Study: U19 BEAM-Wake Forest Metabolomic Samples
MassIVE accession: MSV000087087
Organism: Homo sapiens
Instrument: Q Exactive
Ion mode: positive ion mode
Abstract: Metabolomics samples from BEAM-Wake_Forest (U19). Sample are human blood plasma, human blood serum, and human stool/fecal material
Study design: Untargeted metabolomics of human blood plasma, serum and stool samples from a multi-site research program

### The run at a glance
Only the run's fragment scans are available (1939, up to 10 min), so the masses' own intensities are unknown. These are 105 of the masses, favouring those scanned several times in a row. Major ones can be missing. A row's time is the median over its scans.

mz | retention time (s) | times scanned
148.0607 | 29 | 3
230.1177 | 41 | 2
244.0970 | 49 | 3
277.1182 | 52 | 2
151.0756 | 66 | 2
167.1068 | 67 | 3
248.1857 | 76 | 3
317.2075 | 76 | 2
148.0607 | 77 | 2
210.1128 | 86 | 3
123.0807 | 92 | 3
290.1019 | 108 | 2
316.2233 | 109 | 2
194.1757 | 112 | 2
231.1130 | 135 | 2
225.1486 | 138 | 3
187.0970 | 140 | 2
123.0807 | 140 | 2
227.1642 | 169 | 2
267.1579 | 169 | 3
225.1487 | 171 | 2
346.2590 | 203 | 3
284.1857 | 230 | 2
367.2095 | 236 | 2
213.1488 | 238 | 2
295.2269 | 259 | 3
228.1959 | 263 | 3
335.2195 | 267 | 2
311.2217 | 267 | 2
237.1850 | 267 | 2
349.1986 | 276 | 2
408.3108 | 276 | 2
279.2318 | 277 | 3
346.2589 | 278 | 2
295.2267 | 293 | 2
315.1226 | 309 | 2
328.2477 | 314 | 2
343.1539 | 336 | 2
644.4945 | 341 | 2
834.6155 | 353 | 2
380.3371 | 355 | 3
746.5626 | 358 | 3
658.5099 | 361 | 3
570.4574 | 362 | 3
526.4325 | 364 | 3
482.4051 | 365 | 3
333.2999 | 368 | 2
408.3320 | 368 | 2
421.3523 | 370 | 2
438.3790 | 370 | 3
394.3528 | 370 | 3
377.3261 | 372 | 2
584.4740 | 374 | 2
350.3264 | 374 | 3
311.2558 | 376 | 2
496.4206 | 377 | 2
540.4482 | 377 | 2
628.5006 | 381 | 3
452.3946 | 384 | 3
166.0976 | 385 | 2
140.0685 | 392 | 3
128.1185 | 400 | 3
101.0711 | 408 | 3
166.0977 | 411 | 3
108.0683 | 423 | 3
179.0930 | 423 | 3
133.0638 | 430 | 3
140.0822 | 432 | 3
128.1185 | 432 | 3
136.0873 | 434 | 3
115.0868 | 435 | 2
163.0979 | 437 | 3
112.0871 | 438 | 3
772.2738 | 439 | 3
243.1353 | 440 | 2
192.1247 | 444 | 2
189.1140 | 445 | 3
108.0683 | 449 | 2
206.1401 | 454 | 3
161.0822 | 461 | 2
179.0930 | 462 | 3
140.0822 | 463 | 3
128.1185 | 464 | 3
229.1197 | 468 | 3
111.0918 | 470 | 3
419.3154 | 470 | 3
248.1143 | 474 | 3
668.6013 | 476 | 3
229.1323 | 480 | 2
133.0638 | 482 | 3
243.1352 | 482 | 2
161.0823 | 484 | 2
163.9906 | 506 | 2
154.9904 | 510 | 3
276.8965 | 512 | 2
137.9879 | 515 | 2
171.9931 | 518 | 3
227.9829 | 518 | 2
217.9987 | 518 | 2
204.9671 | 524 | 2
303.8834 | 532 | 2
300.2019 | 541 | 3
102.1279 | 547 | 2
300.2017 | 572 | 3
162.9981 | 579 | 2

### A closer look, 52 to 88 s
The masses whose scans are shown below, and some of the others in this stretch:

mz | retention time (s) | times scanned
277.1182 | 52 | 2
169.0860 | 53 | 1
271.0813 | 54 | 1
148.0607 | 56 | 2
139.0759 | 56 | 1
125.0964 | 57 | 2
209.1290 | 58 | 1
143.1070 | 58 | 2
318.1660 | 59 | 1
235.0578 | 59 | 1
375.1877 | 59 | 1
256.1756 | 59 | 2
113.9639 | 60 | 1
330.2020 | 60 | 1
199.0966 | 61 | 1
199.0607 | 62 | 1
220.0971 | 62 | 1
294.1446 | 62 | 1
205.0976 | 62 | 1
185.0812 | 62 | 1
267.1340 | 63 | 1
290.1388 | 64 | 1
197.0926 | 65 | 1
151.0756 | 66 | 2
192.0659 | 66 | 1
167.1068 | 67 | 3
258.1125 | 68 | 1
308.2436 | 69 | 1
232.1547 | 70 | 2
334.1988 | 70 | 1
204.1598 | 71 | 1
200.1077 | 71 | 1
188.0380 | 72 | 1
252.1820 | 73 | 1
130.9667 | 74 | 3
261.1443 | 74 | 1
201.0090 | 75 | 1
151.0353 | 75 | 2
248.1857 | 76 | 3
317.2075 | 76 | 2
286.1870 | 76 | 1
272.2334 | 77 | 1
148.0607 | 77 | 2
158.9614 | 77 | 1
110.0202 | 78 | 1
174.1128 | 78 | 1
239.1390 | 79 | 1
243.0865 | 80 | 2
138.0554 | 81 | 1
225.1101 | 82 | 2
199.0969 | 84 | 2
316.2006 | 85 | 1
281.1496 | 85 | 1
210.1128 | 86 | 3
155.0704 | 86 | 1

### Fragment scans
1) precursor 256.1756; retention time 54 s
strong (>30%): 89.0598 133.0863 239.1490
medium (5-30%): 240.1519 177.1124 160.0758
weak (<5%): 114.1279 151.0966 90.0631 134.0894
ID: Likely pentaethylene glycol, OCCOCCOCCOCCOCCO (C10H22O6, [M+NH4]+). Class: Organooxygen compounds.
Peak assignments:
- 89.0598: C4H9O2+ (piece *CCOCCO)
- 133.0863: C6H13O3+ (piece *CCOCCOCCO)
- 151.0966: C6H15O4+ (piece *OCCOCCOCCO)
- 177.1124: C8H17O4+ (piece *CCOCCOCCOCCO)
- 239.1490: C10H23O6+ (loss of NH3)
Ranked candidates for C10H22O6 [M+NH4]+:
- pentaethylene glycol, OCCOCCOCCOCCOCCO 0.89
- not listed 0.11

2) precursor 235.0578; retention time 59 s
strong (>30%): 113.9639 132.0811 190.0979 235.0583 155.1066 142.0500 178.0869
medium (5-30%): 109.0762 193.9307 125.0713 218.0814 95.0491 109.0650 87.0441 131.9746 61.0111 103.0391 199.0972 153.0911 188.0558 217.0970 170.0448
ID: Ion formula C10H12NaO5+; adduct and structure open. Another ion of the same compound would help confirm this. Some main peaks are unassigned, so the spectrum may be mixed.

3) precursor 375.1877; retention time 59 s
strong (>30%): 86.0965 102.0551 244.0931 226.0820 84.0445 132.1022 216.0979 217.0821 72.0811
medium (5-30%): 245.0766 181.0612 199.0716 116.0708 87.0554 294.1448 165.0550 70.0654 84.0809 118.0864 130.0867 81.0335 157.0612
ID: Tentatively Asn-Glu-Ile, CCC(C)C(NC(=O)C(CCC(=O)O)NC(=O)C(N)CC(N)=O)C(=O)O or a related isomer (C15H26N4O7, [M+H]+).
Peak assignments:
- 70.0654: C4H8N+
- 72.0811: C4H10N+
- 81.0335: C5H5O+
- 84.0445: C4H6NO+
- 84.0809: C5H10N+
- 86.0965: C5H12N+
- 87.0554: C3H7N2O+
- 102.0551: C4H8NO2+
- 116.0708: C5H10NO2+
- 118.0864: C5H12NO2+
- 130.0867: C6H12NO2+
- 132.1022: C6H14NO2+
- 157.0612: C6H9N2O3+
- 165.0550: C9H9O3+
- 181.0612: C8H9N2O3+
- 199.0716: C8H11N2O4+
- 216.0979: C8H14N3O4+
- 217.0821: C8H13N2O5+
- 226.0820: C9H12N3O4+
- 244.0931: C9H14N3O5+
- 245.0766: C9H13N2O6+
- 294.1448: C14H20N3O4+
Ranked candidates for C15H26N4O7 [M+H]+:
- Asn-Glu-Ile, CCC(C)C(NC(=O)C(CCC(=O)O)NC(=O)C(N)CC(N)=O)C(=O)O 0.34
- Asn-Glu-Leu, CC(C)CC(NC(=O)C(CCC(=O)O)NC(=O)C(N)CC(N)=O)C(=O)O 0.03
- not listed 0.63

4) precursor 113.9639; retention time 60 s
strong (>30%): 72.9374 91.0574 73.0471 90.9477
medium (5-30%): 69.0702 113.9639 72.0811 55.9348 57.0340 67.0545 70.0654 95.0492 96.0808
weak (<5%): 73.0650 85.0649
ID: Likely iron adduct ion: FeC2H4NO+.

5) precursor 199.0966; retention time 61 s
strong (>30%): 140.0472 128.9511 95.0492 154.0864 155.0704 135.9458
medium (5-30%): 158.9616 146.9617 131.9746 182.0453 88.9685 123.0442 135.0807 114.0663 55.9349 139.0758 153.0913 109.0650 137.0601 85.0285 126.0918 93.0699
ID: C10H15O4+; most likely C10H14O4 as [M+H]+. No structure assigned.

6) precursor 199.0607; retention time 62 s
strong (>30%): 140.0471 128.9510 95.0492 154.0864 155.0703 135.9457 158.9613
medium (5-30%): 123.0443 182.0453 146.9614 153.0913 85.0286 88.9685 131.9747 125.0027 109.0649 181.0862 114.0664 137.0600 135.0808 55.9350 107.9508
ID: C9H11O5+; most likely C9H10O5 as [M+H]+. No structure assigned. Some main peaks are unassigned, so the spectrum may be mixed.

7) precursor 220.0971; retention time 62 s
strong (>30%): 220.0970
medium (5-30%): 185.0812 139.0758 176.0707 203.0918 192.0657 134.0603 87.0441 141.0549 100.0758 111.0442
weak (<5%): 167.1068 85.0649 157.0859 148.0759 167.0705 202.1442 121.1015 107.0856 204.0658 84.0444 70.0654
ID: Ion formula C12H14NO3+; adduct and structure open. A better scan would help confirm this.
Peak assignments:
- 70.0654: C4H8N+
- 84.0444: C4H6NO+
- 85.0649: C5H9O+
- 87.0441: C4H7O2+
- 100.0758: C5H10NO+
- 107.0856: C8H11+
- 111.0442: C6H7O2+
- 121.1015: C9H13+ (loss of C3HNO3)
- 134.0603: C8H8NO+ (loss of C4H6O2)
- 139.0758: C8H11O2+ (loss of C4H3NO)
- 141.0549: C7H9O3+ (loss of C5H5N)
- 148.0759: C9H10NO+ (loss of C3H4O2)
- 167.0705: C9H11O3+ (loss of C3H3N)
- 176.0707: C10H10NO2+ (loss of C2H4O)
- 192.0657: C10H10NO3+ (loss of C2H4)
- 204.0658: C11H10NO3+ (loss of CH4)
- 220.0970: C12H14NO3+ precursor

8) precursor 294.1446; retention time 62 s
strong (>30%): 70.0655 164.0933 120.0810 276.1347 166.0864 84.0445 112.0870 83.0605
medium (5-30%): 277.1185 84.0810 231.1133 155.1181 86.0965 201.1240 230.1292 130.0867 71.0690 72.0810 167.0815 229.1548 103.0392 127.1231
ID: Tentatively Gln-Phe, NC(=O)CCC(N)C(=O)NC(Cc1ccccc1)C(=O)O or a related isomer (C14H19N3O4, [M+H]+). Class: Carboxylic acids and derivatives.
Peak assignments:
- 70.0655: C4H8N+
- 72.0810: C4H10N+
- 83.0605: C4H7N2+
- 84.0445: C4H6NO+
- 84.0810: C5H10N+
- 86.0965: C5H12N+
- 103.0392: C4H7O3+
- 112.0870: C5H10N3+
- 120.0810: C8H10N+
- 127.1231: C7H15N2+
- 130.0867: C6H12NO2+
- 155.1181: C8H15N2O+
- 166.0864: C9H12NO2+
- 167.0815: C8H11N2O2+
- 201.1240: C9H17N2O3+ (loss of C5H3NO)
- 230.1292: C13H16N3O+ (loss of CH2O2 + H2O)
- 231.1133: C13H15N2O2+ (loss of CH5NO2)
- 276.1347: C14H18N3O3+ (loss of H2O)
- 277.1185: C14H17N2O4+ (loss of NH3)

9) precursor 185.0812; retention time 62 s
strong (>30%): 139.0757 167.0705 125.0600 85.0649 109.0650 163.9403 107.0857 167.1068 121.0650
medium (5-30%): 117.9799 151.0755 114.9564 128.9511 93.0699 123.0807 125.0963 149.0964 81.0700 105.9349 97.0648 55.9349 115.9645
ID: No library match. No formula scored well. Mass differences fit H2O to 167.0705, CH2O2 to 139.0757, C2H4O2 to 125.0600, CH2O2 + H2O to 121.0650. Low-mass fragments fit 167.0705 C9H11O3+, 151.0755 C9H11O2+, 139.0757 C8H11O2+, 125.0963 C8H13O+, 125.0600 C7H9O2+, 123.0807 C8H11O+, 121.0650 C8H9O+, 109.0650 C7H9O+, 107.0857 C8H11+, 97.0648 C6H9O+, 93.0699 C7H9+, 85.0649 C5H9O+, 81.0700 C6H9+.

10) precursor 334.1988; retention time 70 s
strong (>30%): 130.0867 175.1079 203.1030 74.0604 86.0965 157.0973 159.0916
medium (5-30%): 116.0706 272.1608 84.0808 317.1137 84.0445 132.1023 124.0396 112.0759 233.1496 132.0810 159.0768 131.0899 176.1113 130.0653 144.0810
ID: Tentatively Thr-Thr-Leu, CC(C)CC(NC(=O)C(NC(=O)C(N)C(C)O)C(C)O)C(=O)O or a related isomer (C14H27N3O6, [M+H]+).
Peak assignments:
- 74.0604: C3H8NO+
- 84.0445: C4H6NO+
- 84.0808: C5H10N+
- 86.0965: C5H12N+
- 112.0759: C6H10NO+
- 116.0706: C5H10NO2+
- 124.0396: C6H6NO2+
- 130.0653: C9H8N+
- 130.0867: C6H12NO2+
- 132.0810: C9H10N+
- 132.1023: C6H14NO2+
- 144.0810: C10H10N+
- 157.0973: C7H13N2O2+
- 159.0768: C6H11N2O3+
- 159.0916: C10H11N2+
- 175.1079: C7H15N2O3+
- 203.1030: C8H15N2O4+
- 233.1496: C10H21N2O4+
- 272.1608: C12H22N3O4+ (loss of C2H6O2)
Ranked candidates for C14H27N3O6 [M+H]+:
- Thr-Thr-Leu, CC(C)CC(NC(=O)C(NC(=O)C(N)C(C)O)C(C)O)C(=O)O 0.15
- Thr-Thr-Ile, CCC(C)C(NC(=O)C(NC(=O)C(N)C(C)O)C(C)O)C(=O)O 0.11
- not listed 0.74

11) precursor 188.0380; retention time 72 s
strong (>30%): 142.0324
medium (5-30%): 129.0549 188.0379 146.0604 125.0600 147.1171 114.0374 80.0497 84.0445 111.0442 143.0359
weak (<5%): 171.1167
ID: Tentatively O=C(O)C1CSC2CCC(=O)N21 (C7H9NO3S, [M+H]+).
Peak assignments:
- 80.0497: C5H6N+
- 84.0445: C4H6NO+
- 111.0442: C6H7O2+ (loss of CH3NOS)
- 114.0374: C5H8NS+ (loss of C2H2O3)
- 125.0600: C7H9O2+ (loss of HNOS)
- 129.0549: C6H9O3+ (loss of CHNS)
- 142.0324: C6H8NOS+ (loss of CH2O2)
- 188.0379: C7H10NO3S+ precursor
Ranked candidates for C7H9NO3S [M+H]+:
- O=C(O)C1CSC2CCC(=O)N21 0.55
- not listed 0.45

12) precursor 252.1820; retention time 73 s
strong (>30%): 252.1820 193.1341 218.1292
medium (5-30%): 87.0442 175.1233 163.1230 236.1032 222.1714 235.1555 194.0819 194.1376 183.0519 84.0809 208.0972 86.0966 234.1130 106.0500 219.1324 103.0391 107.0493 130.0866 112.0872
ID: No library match. No formula scored well. Mass differences fit NH3 to 235.1555, CH2O to 222.1714. Low-mass fragments fit 163.1230 C10H15N2+, 112.0872 C5H10N3+, 106.0500 C3H8NO3+, 86.0966 C5H12N+.

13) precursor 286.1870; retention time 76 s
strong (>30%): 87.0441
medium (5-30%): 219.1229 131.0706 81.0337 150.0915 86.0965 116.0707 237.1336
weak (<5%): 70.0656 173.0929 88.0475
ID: Tentative composition C11H28NO7+.
Peak assignments:
- 81.0337: C5H5O+
- 87.0441: C4H7O2+
- 131.0706: C6H11O3+
- 150.0915: C9H12NO+
- 219.1229: C10H19O5+
- 237.1336: C10H21O6+
Ranked candidates for C11H24O7 [M+NH4]+:
- COC(O)COCCOCCOCCOCCO 0.14
- not listed 0.86

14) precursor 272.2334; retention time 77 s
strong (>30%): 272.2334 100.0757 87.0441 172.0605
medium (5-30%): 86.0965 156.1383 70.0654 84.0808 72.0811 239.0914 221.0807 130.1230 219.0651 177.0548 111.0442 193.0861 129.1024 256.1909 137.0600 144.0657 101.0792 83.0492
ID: C14H30N3O2+; most likely C14H29N3O2 as [M+H]+. No structure assigned. A better scan would help confirm this.
Peak assignments:
- 70.0654: C4H8N+
- 72.0811: C4H10N+
- 83.0492: C5H7O+
- 84.0808: C5H10N+
- 86.0965: C5H12N+
- 87.0441: C4H7O2+
- 100.0757: C5H10NO+
- 111.0442: C6H7O2+
- 129.1024: C6H13N2O+
- 130.1230: C7H16NO+
- 137.0600: C8H9O2+
- 156.1383: C9H18NO+
- 272.2334: C14H30N3O2+ precursor

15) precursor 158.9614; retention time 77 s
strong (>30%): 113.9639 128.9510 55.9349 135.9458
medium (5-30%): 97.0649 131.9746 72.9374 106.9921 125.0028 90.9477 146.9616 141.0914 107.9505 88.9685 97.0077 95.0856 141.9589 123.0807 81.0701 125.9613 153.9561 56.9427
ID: Reads as salt cluster ion.

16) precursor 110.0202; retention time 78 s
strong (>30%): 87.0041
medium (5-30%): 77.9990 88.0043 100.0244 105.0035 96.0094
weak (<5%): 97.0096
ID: Reads as inorganic or metal-containing ion.

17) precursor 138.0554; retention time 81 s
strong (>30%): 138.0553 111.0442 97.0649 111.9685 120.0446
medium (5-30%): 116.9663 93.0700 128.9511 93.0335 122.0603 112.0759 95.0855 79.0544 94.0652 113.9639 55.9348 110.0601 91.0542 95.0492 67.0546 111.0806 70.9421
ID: Tentative composition C7H8NO2+.

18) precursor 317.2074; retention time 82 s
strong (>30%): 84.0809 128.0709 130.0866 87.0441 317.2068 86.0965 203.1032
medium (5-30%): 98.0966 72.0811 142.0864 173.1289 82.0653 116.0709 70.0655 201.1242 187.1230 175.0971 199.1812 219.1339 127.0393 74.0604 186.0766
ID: C15H29N2O5+; most likely C15H28N2O5 as [M+H]+. No structure assigned.
Peak assignments:
- 70.0655: C4H8N+
- 72.0811: C4H10N+
- 74.0604: C3H8NO+
- 82.0653: C5H8N+
- 84.0809: C5H10N+
- 86.0965: C5H12N+
- 87.0441: C4H7O2+
- 98.0966: C6H12N+
- 116.0709: C5H10NO2+
- 127.0393: C6H7O3+
- 128.0709: C6H10NO2+
- 130.0866: C6H12NO2+
- 142.0864: C7H12NO2+
- 173.1289: C8H17N2O2+
- 175.0971: C8H15O4+
- 186.0766: C8H12NO4+
- 187.1230: C12H15N2+
- 199.1812: C11H23N2O+
- 201.1242: C9H17N2O3+
- 203.1032: C8H15N2O4+
- 219.1339: C9H19N2O4+ (loss of C6H10O)
- 317.2068: C15H29N2O5+ precursor

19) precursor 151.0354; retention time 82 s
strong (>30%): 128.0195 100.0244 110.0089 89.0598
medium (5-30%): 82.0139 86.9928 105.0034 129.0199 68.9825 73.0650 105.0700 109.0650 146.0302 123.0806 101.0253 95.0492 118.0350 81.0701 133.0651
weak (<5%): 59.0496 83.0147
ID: Likely magnesium adduct ion: MgC5H7N2O2+.

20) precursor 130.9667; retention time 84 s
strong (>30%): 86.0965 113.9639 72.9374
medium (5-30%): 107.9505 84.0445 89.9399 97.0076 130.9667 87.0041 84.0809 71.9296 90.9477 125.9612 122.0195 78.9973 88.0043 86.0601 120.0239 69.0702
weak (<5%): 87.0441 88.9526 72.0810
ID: Likely iron adduct ion: FeC2H5NO2+.

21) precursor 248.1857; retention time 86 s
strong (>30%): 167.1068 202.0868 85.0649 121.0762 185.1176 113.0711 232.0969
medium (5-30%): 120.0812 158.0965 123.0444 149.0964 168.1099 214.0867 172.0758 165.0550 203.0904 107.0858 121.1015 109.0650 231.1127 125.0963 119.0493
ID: Tentative composition C12H26NO4+.
Peak assignments:
- 85.0649: C5H9O+
- 107.0858: C8H11+
- 109.0650: C7H9O+
- 119.0493: C8H7O+
- 121.1015: C9H13+
- 123.0444: C7H7O2+
- 125.0963: C8H13O+
- 149.0964: C10H13O+
- 167.1068: C10H15O2+
- 185.1176: C10H17O3+

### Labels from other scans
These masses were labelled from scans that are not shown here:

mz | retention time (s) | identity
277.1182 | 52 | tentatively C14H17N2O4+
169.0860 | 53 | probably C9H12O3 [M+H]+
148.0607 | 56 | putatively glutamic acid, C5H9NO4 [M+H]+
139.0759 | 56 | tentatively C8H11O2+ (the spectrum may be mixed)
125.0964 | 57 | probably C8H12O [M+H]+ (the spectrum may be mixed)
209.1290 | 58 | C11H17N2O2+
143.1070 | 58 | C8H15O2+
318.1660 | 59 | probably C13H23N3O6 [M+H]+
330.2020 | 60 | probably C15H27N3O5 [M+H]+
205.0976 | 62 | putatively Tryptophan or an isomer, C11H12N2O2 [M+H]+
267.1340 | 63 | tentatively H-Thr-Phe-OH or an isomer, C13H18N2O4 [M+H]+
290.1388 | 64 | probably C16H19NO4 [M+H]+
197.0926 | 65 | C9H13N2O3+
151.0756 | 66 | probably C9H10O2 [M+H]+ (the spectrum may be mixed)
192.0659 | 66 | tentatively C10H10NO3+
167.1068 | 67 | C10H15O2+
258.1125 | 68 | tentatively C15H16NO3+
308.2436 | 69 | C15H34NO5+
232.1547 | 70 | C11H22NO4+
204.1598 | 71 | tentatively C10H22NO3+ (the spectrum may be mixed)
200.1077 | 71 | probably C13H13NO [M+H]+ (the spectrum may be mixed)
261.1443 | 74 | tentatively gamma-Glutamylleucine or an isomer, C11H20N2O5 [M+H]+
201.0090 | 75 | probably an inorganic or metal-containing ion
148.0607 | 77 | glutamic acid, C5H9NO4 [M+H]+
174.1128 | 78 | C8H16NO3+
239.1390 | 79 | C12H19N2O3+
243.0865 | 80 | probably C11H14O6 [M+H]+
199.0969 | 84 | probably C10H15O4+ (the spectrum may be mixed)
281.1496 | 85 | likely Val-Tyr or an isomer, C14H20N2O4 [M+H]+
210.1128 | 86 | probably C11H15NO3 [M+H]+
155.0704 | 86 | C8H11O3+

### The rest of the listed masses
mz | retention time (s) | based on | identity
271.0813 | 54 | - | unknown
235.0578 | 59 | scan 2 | probably C10H12NaO5+ (the spectrum may be mixed)
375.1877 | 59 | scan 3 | tentatively Asn-Glu-Ile or an isomer, C15H26N4O7 [M+H]+
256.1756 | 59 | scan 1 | likely pentaethylene glycol, C10H22O6 [M+NH4]+, usually a lab contaminant
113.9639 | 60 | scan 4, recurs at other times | probably an iron adduct ion (perhaps background, or a peak's tail)
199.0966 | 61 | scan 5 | probably C10H14O4 [M+H]+
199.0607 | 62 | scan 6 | probably C9H10O5 [M+H]+ (the spectrum may be mixed)
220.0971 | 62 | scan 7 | probably C12H14NO3+
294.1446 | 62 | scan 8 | tentatively Gln-Phe or an isomer, C14H19N3O4 [M+H]+
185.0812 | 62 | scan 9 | unknown
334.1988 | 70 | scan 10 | tentatively Thr-Thr-Leu or an isomer, C14H27N3O6 [M+H]+
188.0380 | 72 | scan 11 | tentatively O=C(O)C1CSC2CCC(=O)N21, C7H9NO3S [M+H]+
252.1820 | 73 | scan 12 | unknown
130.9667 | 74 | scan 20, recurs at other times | probably an iron adduct ion (perhaps background, or a peak's tail)
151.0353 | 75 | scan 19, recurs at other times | probably a magnesium adduct ion (perhaps background, or a peak's tail)
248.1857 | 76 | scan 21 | tentatively C12H26NO4+
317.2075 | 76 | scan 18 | probably C15H28N2O5 [M+H]+
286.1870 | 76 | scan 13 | tentatively C11H28NO7+
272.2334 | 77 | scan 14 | probably C14H29N3O2 [M+H]+
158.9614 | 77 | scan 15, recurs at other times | probably a salt cluster ion (perhaps background, or a peak's tail)
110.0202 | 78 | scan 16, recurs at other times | probably an inorganic or metal-containing ion (perhaps background, or a peak's tail)
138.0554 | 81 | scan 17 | tentatively C7H8NO2+
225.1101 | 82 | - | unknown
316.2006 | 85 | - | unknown